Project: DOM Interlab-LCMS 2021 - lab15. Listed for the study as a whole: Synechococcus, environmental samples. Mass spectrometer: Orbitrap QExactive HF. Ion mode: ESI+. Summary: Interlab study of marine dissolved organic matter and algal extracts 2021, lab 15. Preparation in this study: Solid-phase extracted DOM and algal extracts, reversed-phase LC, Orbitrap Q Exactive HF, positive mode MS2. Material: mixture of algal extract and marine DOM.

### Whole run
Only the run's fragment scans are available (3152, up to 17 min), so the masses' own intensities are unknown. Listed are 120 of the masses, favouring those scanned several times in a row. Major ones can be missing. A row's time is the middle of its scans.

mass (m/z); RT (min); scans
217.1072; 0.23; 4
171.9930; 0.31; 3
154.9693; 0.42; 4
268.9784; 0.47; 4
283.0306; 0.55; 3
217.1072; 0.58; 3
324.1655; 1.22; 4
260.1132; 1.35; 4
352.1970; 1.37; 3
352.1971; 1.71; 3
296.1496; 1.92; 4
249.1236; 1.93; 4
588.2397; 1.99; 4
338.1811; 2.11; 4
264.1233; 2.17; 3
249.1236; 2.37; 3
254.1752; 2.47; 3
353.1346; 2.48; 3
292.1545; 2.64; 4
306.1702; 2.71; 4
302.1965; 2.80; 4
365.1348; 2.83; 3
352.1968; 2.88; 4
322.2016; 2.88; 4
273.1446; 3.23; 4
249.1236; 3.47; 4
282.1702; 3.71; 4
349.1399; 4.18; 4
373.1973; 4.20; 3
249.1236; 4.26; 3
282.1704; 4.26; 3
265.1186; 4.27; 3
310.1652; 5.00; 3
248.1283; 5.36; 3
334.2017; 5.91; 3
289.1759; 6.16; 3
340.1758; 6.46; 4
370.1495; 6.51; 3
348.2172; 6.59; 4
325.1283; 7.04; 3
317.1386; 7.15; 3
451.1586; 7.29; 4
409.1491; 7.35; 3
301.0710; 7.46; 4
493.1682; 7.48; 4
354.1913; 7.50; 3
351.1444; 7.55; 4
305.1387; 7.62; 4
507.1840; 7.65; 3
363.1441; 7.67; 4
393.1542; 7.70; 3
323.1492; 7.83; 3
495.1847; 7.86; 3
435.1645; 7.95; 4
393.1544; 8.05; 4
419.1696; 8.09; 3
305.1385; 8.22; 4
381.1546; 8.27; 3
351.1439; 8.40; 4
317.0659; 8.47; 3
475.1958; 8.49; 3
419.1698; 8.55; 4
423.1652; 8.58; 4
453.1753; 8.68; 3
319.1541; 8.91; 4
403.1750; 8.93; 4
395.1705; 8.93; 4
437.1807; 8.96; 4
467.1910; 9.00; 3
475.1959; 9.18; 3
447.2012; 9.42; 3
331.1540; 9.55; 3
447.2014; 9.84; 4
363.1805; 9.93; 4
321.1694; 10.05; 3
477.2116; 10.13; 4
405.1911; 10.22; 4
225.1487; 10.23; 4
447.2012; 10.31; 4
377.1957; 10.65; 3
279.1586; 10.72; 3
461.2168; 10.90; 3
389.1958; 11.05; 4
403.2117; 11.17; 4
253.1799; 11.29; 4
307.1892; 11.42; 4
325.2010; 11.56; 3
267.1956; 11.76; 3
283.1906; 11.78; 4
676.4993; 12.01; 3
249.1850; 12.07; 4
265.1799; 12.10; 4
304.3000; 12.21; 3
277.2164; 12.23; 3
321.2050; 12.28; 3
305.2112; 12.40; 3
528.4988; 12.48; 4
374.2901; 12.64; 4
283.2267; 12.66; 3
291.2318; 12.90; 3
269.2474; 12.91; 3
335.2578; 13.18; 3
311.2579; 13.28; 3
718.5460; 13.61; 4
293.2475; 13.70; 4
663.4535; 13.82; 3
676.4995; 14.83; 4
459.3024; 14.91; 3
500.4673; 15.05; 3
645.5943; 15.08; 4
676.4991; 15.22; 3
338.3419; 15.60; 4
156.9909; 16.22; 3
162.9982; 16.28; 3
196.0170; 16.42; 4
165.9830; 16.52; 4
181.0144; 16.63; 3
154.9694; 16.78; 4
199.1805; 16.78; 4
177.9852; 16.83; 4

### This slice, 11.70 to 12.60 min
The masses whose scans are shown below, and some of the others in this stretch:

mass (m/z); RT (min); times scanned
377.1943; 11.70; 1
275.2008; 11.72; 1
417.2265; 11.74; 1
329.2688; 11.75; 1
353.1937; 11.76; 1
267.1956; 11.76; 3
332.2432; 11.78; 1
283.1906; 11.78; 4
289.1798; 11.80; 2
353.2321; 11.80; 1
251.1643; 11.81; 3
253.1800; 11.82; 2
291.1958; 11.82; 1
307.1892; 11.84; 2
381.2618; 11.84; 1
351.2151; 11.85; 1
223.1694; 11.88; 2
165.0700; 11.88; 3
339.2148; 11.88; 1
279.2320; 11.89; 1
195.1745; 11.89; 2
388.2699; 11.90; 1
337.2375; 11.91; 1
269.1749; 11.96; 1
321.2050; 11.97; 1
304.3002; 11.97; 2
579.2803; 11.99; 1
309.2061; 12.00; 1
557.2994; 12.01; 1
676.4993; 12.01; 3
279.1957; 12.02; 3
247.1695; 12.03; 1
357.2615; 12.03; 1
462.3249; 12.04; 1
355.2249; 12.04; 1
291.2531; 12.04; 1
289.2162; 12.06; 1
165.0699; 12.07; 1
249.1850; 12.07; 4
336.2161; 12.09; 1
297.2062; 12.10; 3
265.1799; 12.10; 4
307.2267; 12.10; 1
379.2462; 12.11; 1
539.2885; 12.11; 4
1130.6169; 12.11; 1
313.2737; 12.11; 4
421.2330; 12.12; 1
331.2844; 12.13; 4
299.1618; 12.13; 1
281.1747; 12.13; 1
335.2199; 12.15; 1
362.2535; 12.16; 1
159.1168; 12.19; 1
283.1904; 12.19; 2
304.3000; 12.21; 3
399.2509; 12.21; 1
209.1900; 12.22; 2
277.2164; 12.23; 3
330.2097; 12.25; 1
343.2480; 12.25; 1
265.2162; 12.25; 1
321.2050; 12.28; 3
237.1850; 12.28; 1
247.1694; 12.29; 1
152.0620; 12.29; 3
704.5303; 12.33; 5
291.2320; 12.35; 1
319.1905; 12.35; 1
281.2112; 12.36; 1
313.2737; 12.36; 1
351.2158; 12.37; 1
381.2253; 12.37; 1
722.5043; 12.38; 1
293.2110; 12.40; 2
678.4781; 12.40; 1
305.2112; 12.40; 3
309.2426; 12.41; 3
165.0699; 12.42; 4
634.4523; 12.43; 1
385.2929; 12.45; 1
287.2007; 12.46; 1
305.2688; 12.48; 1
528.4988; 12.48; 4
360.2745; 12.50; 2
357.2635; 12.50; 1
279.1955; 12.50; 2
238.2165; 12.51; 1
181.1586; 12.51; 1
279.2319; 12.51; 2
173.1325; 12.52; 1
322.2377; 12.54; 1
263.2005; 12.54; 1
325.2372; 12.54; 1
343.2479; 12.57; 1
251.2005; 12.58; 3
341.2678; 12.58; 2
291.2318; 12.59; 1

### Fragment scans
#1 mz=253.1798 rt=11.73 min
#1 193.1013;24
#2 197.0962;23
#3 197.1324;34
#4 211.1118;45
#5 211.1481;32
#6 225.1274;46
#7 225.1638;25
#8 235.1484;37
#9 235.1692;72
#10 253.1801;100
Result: The ion is C15H25O3+.

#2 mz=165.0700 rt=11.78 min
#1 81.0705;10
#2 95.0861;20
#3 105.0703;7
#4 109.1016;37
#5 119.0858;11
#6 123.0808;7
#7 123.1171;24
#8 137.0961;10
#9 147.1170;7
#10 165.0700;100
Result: The ion is C13H9+. May be an in-source fragment.

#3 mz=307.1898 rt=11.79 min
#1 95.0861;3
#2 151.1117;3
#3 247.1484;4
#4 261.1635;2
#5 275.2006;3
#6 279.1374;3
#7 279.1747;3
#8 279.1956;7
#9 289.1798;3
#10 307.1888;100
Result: Mass differences fit H2O to 289.1798, CO to 279.1956. Low-mass fragments fit 151.1117 C10H15O+, 95.0861 C7H11+.

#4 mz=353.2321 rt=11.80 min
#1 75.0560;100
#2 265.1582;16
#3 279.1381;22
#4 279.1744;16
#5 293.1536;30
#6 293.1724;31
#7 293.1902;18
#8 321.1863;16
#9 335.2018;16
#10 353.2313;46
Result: Low-mass fragments fit 75.0560 C2H7N2O+.

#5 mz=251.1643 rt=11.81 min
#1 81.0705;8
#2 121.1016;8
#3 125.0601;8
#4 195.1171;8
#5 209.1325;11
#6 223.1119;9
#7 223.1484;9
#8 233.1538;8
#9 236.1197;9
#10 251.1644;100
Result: The ion is C15H23O3+.
Assigned peaks:
- 251.1644 = C15H23O3+ precursor
- 233.1538 = C15H21O2+ loss of H2O
- 125.0601 = C7H9O2+ loss of C8H14O
- 121.1016 = C9H13+ loss of C6H10O3
- 81.0705 = C6H9+ loss of C9H14O3

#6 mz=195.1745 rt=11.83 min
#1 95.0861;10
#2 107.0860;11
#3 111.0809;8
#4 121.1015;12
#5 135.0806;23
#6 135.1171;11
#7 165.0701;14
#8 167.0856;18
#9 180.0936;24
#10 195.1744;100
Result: The ion is C13H23O+.

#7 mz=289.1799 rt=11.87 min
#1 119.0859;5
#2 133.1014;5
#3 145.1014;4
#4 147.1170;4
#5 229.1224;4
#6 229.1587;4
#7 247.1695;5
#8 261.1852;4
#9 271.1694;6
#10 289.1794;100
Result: The ion is C18H25O3+.
Assigned peaks:
- 289.1794 = C18H25O3+ precursor
- 271.1694 = C18H23O2+ loss of H2O
- 261.1852 = C17H25O2+ loss of CO
- 247.1695 = C16H23O2+ loss of C2H2O
- 229.1587 = C16H21O+ loss of C2H4O2
- 229.1224 = C15H17O2+ loss of C3H8O
- 147.1170 = C11H15+ loss of C7H10O3
- 145.1014 = C11H13+ loss of C7H12O3
- 133.1014 = C10H13+ loss of C8H12O3
- 119.0859 = C9H11+ loss of C9H14O3

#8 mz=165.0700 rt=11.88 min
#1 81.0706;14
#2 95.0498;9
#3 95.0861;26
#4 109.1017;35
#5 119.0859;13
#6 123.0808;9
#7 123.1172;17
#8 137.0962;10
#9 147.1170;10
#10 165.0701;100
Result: The ion is C13H9+. May be an in-source fragment.

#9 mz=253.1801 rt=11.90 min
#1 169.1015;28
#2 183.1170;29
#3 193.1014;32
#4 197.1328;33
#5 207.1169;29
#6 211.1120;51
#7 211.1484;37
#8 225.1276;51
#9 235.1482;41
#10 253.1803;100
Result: The ion is C15H25O3+.

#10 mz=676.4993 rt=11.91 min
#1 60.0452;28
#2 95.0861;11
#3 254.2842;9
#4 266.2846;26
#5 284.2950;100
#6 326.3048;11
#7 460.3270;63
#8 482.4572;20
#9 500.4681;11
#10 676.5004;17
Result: C36H70NO10+; most likely C36H69NO10 as [M+H]+. No structure assigned.
Assigned peaks:
- 676.5004 = C36H70NO10+ precursor
- 500.4681 = C30H62NO4+ loss of C6H8O6
- 482.4572 = C30H60NO3+ loss of C6H10O7
- 460.3270 = C24H46NO7+
- 284.2950 = C18H38NO+
- 266.2846 = C18H36N+
- 254.2842 = C17H36N+
- 95.0861 = C7H11+
- 60.0452 = C2H6NO+

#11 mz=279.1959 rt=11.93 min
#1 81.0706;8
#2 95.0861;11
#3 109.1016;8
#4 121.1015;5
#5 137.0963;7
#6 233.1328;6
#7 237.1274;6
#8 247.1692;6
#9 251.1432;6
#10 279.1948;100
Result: The ion is C17H27O3+.
Assigned peaks:
- 279.1948 = C17H27O3+ precursor
- 247.1692 = C16H23O2+ loss of CH4O
- 137.0963 = C9H13O+ loss of C8H14O2
- 121.1015 = C9H13+ loss of C8H14O3
- 109.1016 = C8H13+ loss of C9H14O3
- 95.0861 = C7H11+ loss of C10H16O3
- 81.0706 = C6H9+ loss of C11H18O3

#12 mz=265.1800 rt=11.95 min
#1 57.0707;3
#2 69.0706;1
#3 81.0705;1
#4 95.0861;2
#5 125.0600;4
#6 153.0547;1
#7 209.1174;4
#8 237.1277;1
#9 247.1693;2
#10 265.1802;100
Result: The ion is C16H25O3+.
Assigned peaks:
- 265.1802 = C16H25O3+ precursor
- 247.1693 = C16H23O2+ loss of H2O
- 209.1174 = C12H17O3+ loss of C4H8
- 153.0547 = C8H9O3+ loss of C8H16
- 125.0600 = C7H9O2+ loss of C9H16O
- 95.0861 = C7H11+ loss of C9H14O3
- 81.0705 = C6H9+ loss of C10H16O3
- 69.0706 = C5H9+ loss of C11H16O3
- 57.0707 = C4H9+

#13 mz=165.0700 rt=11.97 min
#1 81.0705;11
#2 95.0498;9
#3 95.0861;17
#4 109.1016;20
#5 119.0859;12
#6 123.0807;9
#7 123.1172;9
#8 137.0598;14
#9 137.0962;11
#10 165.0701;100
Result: No annotation.

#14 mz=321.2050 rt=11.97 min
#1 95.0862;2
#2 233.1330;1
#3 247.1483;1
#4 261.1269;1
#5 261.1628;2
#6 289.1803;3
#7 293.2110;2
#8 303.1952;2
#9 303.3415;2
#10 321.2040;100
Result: Mass differences fit H2O to 303.1952, CO to 293.2110, CH4O to 289.1803. Low-mass fragments fit 95.0862 C7H11+.

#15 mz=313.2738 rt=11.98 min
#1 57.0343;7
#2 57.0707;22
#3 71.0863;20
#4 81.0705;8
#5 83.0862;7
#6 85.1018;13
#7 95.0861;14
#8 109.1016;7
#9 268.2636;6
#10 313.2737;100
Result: Probably MG 16:0, C19H38O4, as [M+H-H2O]+.
Assigned peaks:
- 313.2737 = C19H37O3+ precursor
- 109.1016 = C8H13+
- 95.0861 = C7H11+
- 85.1018 = C6H13+
- 83.0862 = C6H11+
- 81.0705 = C6H9+
- 71.0863 = C5H11+
- 57.0707 = C4H9+
- 57.0343 = C3H5O+

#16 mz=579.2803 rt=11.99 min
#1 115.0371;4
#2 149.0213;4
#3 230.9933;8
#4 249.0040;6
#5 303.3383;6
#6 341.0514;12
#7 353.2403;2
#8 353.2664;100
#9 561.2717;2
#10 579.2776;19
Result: Probably SQMG 16:0, C25H48O11S, as [M+Na]+.
Assigned peaks:
- 579.2776 = C25H48NaO11S+ precursor
- 353.2664 = C19H38NaO4+
- 341.0514 = C9H18NaO10S+
- 115.0371 = C3H8NaO3+

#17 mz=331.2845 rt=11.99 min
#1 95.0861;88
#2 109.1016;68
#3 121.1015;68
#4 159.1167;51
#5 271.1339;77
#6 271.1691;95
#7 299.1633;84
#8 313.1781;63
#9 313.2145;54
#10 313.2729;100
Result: C19H39O4+; most likely C19H38O4 as [M+H]+. No structure assigned.

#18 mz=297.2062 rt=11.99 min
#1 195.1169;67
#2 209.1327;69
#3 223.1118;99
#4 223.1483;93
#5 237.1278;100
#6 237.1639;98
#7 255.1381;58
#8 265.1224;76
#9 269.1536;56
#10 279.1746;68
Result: Tentative composition C17H29O4+. This ion alone may not settle the call.

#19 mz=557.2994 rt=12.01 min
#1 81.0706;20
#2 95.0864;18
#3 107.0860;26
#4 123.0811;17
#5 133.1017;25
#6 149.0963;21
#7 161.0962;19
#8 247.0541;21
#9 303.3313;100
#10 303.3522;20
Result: Elutes with scan 16, and together they fit one molecule, C25H48O11S, as [M+Na]+ there and [M+H]+ here. The ion is then C25H49O11S+.
Assigned peaks:
- 161.0962 = C11H13O+
- 149.0963 = C10H13O+
- 133.1017 = C10H13+
- 123.0811 = C8H11O+
- 107.0860 = C8H11+
- 95.0864 = C7H11+
- 81.0706 = C6H9+

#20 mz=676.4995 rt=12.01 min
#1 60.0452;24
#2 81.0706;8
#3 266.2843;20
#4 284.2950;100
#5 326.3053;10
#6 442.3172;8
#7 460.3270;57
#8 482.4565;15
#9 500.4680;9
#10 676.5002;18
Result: C36H70NO10+; most likely C36H69NO10 as [M+H]+. No structure assigned.
Assigned peaks:
- 676.5002 = C36H70NO10+ precursor
- 500.4680 = C30H62NO4+ loss of C6H8O6
- 460.3270 = C24H46NO7+
- 442.3172 = C24H44NO6+
- 326.3053 = C20H40NO2+
- 284.2950 = C18H38NO+
- 266.2843 = C18H36N+
- 81.0706 = C6H9+
- 60.0452 = C2H6NO+

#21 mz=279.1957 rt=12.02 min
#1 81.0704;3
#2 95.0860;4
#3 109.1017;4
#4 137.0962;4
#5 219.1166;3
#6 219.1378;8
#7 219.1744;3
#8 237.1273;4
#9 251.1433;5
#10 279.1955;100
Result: Tentative composition C17H27O3+.
Assigned peaks:
- 279.1955 = C17H27O3+ precursor
- 219.1744 = C15H23O+ loss of C2H4O2
- 219.1378 = C14H19O2+ loss of C3H8O
- 137.0962 = C9H13O+ loss of C8H14O2
- 109.1017 = C8H13+ loss of C9H14O3
- 95.0860 = C7H11+ loss of C10H16O3
- 81.0704 = C6H9+ loss of C11H18O3

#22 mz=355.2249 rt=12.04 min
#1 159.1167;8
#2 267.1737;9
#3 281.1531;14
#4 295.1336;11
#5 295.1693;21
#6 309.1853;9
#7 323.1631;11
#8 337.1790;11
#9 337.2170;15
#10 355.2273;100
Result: Reads as metal adduct ion.

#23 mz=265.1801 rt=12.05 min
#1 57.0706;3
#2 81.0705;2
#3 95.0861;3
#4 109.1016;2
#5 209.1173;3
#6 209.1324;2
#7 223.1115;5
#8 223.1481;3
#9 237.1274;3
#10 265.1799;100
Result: Tentative composition C16H25O3+. This scan alone may not settle the call.
Assigned peaks:
- 265.1799 = C16H25O3+ precursor
- 209.1173 = C12H17O3+ loss of C4H8
- 109.1016 = C8H13+ loss of C8H12O3
- 95.0861 = C7H11+ loss of C9H14O3
- 81.0705 = C6H9+ loss of C10H16O3
- 57.0706 = C4H9+

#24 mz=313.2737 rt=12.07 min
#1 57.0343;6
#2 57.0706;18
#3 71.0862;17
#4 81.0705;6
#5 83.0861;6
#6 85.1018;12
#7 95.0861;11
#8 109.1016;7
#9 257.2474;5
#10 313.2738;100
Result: Probably MG 16:0, C19H38O4, as [M+H-H2O]+.
Assigned peaks:
- 313.2738 = C19H37O3+ precursor
- 257.2474 = C16H33O2+ loss of C3H4O
- 109.1016 = C8H13+
- 95.0861 = C7H11+
- 85.1018 = C6H13+
- 83.0861 = C6H11+
- 81.0705 = C6H9+
- 71.0862 = C5H11+
- 57.0706 = C4H9+
- 57.0343 = C3H5O+

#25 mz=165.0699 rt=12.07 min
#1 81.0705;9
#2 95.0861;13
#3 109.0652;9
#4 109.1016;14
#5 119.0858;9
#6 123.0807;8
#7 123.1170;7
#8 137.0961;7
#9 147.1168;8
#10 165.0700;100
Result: No confident match or formula.

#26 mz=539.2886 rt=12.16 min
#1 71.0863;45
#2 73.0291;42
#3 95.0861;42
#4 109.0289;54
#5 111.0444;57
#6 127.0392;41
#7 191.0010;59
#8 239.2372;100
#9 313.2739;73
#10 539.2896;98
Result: Tentative composition C25H47O10S+.
Assigned peaks:
- 539.2896 = C25H47O10S+ precursor
- 313.2739 = C19H37O3+
- 239.2372 = C16H31O+
- 191.0010 = C6H7O5S+
- 127.0392 = C6H7O3+
- 111.0444 = C6H7O2+
- 109.0289 = C6H5O2+
- 95.0861 = C7H11+
- 73.0291 = C3H5O2+
- 71.0863 = C5H11+

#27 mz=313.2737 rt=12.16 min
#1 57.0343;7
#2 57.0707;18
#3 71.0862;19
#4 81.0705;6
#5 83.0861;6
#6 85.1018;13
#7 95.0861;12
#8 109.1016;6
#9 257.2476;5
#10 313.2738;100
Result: Probably MG 16:0, C19H38O4, as [M+H-H2O]+.
Assigned peaks:
- 313.2738 = C19H37O3+ precursor
- 257.2476 = C16H33O2+ loss of C3H4O
- 109.1016 = C8H13+
- 95.0861 = C7H11+
- 85.1018 = C6H13+
- 83.0861 = C6H11+
- 81.0705 = C6H9+
- 71.0862 = C5H11+
- 57.0707 = C4H9+
- 57.0343 = C3H5O+

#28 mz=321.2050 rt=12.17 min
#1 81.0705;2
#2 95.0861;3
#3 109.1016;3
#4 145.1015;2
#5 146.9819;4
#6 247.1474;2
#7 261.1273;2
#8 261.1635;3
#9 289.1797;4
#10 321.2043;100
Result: Mass differences fit CH4O to 289.1797. Low-mass fragments fit 145.1015 C11H13+, 109.1016 C8H13+, 95.0861 C7H11+, 81.0705 C6H9+.

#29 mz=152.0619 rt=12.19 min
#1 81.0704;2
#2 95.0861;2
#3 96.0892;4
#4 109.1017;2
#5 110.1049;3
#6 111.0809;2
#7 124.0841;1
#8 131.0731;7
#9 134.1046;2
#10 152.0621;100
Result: No annotation.

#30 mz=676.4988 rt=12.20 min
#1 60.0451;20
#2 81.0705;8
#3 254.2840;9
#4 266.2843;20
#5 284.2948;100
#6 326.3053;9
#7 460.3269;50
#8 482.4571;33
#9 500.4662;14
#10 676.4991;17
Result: C36H70NO10+; most likely C36H69NO10 as [M+H]+. No structure assigned.
Assigned peaks:
- 676.4991 = C36H70NO10+ precursor
- 482.4571 = C30H60NO3+ loss of C6H10O7
- 460.3269 = C24H46NO7+
- 326.3053 = C20H40NO2+
- 284.2948 = C18H38NO+
- 266.2843 = C18H36N+
- 254.2840 = C17H36N+
- 81.0705 = C6H9+
- 60.0451 = C2H6NO+

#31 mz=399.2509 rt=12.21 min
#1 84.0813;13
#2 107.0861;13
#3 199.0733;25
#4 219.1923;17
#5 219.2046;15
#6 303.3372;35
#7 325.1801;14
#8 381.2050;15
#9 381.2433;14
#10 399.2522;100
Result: Low-mass fragments fit 107.0861 C8H11+, 84.0813 C5H10N+. Often a marker: 84.0813 (lysine or pipecolate immonium); isomers are possible.

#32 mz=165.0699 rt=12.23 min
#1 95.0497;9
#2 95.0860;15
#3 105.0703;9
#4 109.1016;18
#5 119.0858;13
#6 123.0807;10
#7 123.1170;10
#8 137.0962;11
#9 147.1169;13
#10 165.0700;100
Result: No confident match or formula.

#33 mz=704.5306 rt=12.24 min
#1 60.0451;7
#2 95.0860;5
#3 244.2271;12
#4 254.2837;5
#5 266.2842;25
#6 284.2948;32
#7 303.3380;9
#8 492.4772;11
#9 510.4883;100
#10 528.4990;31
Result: Tentatively Alpha-Galactouronosylceramide II, CCCCCCCCCCCCCCCC(O)C(COC1OC(C(=O)O)C(O)C(O)C1O)NC(=O)C(O)CCCCCCCCCCCC or a related isomer (C38H73NO10, [M+H]+). Class: Sphingolipids.
Assigned peaks:
- 528.4990 = C32H66NO4+ loss of C6H8O6
- 510.4883 = C32H64NO3+ loss of C6H10O7
- 284.2948 = C18H38NO+
- 266.2842 = C18H36N+
- 244.2271 = C14H30NO2+
- 95.0860 = C7H11+
- 60.0451 = C2H6NO+

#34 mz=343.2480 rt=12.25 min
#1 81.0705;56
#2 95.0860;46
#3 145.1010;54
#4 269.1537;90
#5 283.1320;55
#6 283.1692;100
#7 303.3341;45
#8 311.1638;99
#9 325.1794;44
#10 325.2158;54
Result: Tentative composition C19H35O5+. This ion alone may not settle the call.

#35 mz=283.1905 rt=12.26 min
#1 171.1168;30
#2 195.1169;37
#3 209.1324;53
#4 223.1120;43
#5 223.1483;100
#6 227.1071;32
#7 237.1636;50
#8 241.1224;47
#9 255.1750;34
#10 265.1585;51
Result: Tentative composition C16H27O4+. This ion alone may not settle the call.

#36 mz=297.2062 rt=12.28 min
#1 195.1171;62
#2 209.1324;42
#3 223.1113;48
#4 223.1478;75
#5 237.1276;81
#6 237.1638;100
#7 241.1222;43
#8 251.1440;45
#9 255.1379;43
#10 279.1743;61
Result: The ion is C17H29O4+. This ion alone may not settle the call.

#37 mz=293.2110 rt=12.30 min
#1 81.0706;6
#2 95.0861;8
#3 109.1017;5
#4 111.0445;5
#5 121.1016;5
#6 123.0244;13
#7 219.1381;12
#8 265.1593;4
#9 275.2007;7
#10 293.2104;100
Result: The ion is C18H29O3+.
Assigned peaks:
- 293.2104 = C18H29O3+ precursor
- 275.2007 = C18H27O2+ loss of H2O
- 219.1381 = C14H19O2+ loss of C4H10O
- 121.1016 = C9H13+ loss of C9H16O3
- 111.0445 = C6H7O2+ loss of C12H22O
- 109.1017 = C8H13+ loss of C10H16O3
- 95.0861 = C7H11+ loss of C11H18O3
- 81.0706 = C6H9+
Candidates for C18H28O3 [M+H]+, with the chance of each:
- FA 18:4+1O, CCC=CCC1C(=O)C=CC1CCCCCCCC(=O)O (6%)
- etherolenic acid, CCC=CC=COC=CC=CCCCCCCCC(=O)O (6%)
- colnelenic acid, CCC=CCC=CC=COC=CCCCCCCC(=O)O (4%)
- none of these (84%)

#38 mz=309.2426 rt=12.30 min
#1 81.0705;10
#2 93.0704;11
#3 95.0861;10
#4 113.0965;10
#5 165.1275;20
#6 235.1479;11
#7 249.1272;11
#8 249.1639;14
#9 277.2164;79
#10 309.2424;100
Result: C19H33O3+; most likely C19H32O3 as [M+H]+. No structure assigned.
Assigned peaks:
- 309.2424 = C19H33O3+ precursor
- 277.2164 = C18H29O2+ loss of CH4O
- 165.1275 = C11H17O+ loss of C8H16O2
- 113.0965 = C7H13O+ loss of C12H20O2
- 95.0861 = C7H11+
- 93.0704 = C7H9+
- 81.0705 = C6H9+

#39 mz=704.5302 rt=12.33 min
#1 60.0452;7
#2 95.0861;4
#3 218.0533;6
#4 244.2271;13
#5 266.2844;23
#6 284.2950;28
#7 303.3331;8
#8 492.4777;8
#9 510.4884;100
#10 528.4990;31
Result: Tentatively Alpha-Galactouronosylceramide II, CCCCCCCCCCCCCCCC(O)C(COC1OC(C(=O)O)C(O)C(O)C1O)NC(=O)C(O)CCCCCCCCCCCC or a related isomer (C38H73NO10, [M+H]+). Class: Sphingolipids.
Assigned peaks:
- 528.4990 = C32H66NO4+ loss of C6H8O6
- 510.4884 = C32H64NO3+ loss of C6H10O7
- 492.4777 = C32H62NO2+
- 284.2950 = C18H38NO+
- 266.2844 = C18H36N+
- 244.2271 = C14H30NO2+
- 95.0861 = C7H11+
- 60.0452 = C2H6NO+

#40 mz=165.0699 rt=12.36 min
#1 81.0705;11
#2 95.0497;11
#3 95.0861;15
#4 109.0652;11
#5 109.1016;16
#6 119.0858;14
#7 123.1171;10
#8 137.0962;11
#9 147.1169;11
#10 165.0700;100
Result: No annotation.

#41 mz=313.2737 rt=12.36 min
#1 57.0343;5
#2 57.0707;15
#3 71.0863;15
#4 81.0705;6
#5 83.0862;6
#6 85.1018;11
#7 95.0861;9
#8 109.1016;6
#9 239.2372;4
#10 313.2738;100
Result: Probably MG 16:0, C19H38O4, as [M+H-H2O]+.
Assigned peaks:
- 313.2738 = C19H37O3+ precursor
- 239.2372 = C16H31O+ loss of C3H6O2
- 109.1016 = C8H13+
- 95.0861 = C7H11+
- 85.1018 = C6H13+
- 83.0862 = C6H11+
- 81.0705 = C6H9+
- 71.0863 = C5H11+
- 57.0707 = C4H9+
- 57.0343 = C3H5O+

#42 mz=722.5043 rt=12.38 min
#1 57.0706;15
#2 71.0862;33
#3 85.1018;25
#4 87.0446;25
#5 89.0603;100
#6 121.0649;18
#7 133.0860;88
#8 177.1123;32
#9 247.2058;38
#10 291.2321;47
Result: Tentatively CCCCCCCCCc1ccc(OCCOCCOCCOCCOCCOCCOCCOCCOCCOCCOCCO)cc1 or a related isomer (C37H68O12, [M+NH4]+).
Assigned peaks:
- 291.2321 = C19H31O2+
- 247.2058 = C17H27O+
- 177.1123 = C8H17O4+
- 133.0860 = C6H13O3+
- 121.0649 = C8H9O+
- 89.0603 = C4H9O2+
- 87.0446 = C4H7O2+
- 85.1018 = C6H13+
- 71.0862 = C5H11+
- 57.0706 = C4H9+
Candidates for C37H68O12 [M+NH4]+, with the chance of each:
- CCCCCCCCCc1ccc(OCCOCCOCCOCCOCCOCCOCCOCCOCCOCCOCCO)cc1 (37%)
- CCCCCCC(C)(C)c1ccc(OCCOCCOCCOCCOCCOCCOCCOCCOCCOCCOCCO)cc1 (11%)
- CCC(C)CCC(CC)c1ccc(OCCOCCOCCOCCOCCOCCOCCOCCOCCOCCOCCO)cc1 (6%)
- none of these (46%)

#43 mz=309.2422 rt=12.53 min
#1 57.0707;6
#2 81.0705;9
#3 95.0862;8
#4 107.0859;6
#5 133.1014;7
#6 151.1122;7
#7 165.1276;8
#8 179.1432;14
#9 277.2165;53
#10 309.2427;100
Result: The ion is C19H33O3+.
Assigned peaks:
- 309.2427 = C19H33O3+ precursor
- 277.2165 = C18H29O2+ loss of CH4O
- 179.1432 = C12H19O+ loss of C7H14O2
- 165.1276 = C11H17O+ loss of C8H16O2
- 151.1122 = C10H15O+ loss of C9H18O2
- 133.1014 = C10H13+ loss of C9H20O3
- 107.0859 = C8H11+
- 95.0862 = C7H11+
- 81.0705 = C6H9+
- 57.0707 = C4H9+

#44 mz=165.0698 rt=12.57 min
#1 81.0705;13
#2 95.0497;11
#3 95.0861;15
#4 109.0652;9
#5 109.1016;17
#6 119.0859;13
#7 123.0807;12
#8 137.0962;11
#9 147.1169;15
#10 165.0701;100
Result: No annotation.

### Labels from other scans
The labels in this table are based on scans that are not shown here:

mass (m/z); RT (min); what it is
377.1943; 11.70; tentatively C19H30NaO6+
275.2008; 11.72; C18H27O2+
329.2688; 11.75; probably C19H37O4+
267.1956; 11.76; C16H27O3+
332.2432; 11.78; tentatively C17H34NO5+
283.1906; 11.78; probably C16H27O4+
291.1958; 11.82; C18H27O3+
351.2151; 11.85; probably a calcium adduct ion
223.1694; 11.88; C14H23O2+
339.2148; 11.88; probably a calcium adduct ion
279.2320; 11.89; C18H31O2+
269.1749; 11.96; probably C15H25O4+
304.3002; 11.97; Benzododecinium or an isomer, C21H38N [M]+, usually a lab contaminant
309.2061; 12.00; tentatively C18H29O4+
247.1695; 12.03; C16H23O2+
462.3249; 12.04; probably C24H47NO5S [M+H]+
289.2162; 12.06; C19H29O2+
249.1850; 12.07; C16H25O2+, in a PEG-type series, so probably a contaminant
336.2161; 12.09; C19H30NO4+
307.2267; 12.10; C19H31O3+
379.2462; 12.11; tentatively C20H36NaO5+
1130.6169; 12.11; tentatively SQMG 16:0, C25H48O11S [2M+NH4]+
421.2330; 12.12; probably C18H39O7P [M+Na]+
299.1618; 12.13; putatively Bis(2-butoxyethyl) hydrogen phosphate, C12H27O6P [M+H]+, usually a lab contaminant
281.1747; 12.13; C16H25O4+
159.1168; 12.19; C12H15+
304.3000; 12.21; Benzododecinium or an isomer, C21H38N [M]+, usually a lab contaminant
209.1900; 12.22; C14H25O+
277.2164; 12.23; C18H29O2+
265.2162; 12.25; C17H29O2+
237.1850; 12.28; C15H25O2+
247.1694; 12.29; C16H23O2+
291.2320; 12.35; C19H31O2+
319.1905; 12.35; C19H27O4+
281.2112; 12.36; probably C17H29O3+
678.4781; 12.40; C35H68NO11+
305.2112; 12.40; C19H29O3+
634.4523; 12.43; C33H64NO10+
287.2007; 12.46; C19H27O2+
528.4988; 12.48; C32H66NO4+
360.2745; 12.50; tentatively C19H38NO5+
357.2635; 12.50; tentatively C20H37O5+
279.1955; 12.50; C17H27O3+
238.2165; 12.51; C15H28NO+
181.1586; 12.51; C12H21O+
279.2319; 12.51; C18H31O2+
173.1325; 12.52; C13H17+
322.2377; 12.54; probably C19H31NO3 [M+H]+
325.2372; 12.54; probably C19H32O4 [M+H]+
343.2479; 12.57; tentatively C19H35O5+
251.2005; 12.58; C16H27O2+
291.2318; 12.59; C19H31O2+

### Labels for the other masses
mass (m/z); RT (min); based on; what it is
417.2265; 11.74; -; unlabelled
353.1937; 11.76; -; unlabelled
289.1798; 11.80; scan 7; C18H25O3+
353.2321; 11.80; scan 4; unlabelled
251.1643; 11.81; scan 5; C15H23O3+
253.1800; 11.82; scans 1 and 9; probably C15H25O3+
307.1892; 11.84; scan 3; unlabelled
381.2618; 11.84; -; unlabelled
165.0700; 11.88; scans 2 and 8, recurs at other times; probably C13H9+ (perhaps background, or a peak's tail)
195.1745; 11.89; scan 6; probably C13H23O+
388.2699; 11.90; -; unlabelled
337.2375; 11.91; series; likely a PEG-type polymer or detergent, one of a series 44.026 Da apart in neutral mass
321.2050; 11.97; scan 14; unlabelled
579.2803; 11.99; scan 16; likely SQMG 16:0, C25H48O11S [M+Na]+
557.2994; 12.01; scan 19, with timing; probably [M+H]+ of the molecule that gives 579.2803 (likely SQMG 16:0)
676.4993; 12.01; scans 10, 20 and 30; probably C36H69NO10 [M+H]+
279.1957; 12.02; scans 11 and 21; C17H27O3+
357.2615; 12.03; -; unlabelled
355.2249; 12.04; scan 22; probably a metal adduct ion
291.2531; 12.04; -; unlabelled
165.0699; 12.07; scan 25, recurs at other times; unlabelled (perhaps background, or a peak's tail)
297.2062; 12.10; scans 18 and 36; tentatively C17H29O4+
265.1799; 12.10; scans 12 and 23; C16H25O3+
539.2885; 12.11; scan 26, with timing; probably [M+H-H2O]+ of the molecule that gives 1130.6169 (tentatively SQMG 16:0)
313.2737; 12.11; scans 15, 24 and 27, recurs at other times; likely MG 16:0, C19H38O4 [M+H-H2O]+ (perhaps background, or a peak's tail)
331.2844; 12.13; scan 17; probably C19H38O4 [M+H]+
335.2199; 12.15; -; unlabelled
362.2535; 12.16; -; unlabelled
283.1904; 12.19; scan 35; tentatively C16H27O4+
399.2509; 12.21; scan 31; unlabelled
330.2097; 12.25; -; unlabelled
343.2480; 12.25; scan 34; tentatively C19H35O5+
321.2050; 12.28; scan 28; unlabelled
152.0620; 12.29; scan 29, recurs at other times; unlabelled (perhaps background, or a peak's tail)
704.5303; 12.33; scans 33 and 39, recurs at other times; tentatively Alpha-Galactouronosylceramide II or an isomer, C38H73NO10 [M+H]+ (perhaps background, or a peak's tail)
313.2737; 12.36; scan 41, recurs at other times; likely MG 16:0, C19H38O4 [M+H-H2O]+ (perhaps background, or a peak's tail)
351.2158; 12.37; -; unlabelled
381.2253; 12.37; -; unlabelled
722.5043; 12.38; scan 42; tentatively CCCCCCCCCc1ccc(OCCOCCOCCOCCOCCOCCOCCOCCOCCOCCOCCO)cc1 or an isomer, C37H68O12 [M+NH4]+, usually a lab contaminant
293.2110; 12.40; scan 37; C18H29O3+, in a PEG-type series, so probably a contaminant
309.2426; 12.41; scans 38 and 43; probably C19H32O3 [M+H]+
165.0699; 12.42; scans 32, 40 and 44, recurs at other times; unlabelled (perhaps background, or a peak's tail)
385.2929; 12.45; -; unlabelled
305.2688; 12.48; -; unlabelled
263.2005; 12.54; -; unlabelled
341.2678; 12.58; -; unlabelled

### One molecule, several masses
- At 11.99 min, 2 masses probably come from one molecule, likely SQMG 16:0 (C25H48O11S): 579.2803 [M+Na]+ and 557.2994 [M+H]+.
- At 12.11 min, 2 masses probably come from one molecule, tentatively SQMG 16:0 (C25H48O11S): 1130.6169 [2M+NH4]+ and 539.2885 [M+H-H2O]+.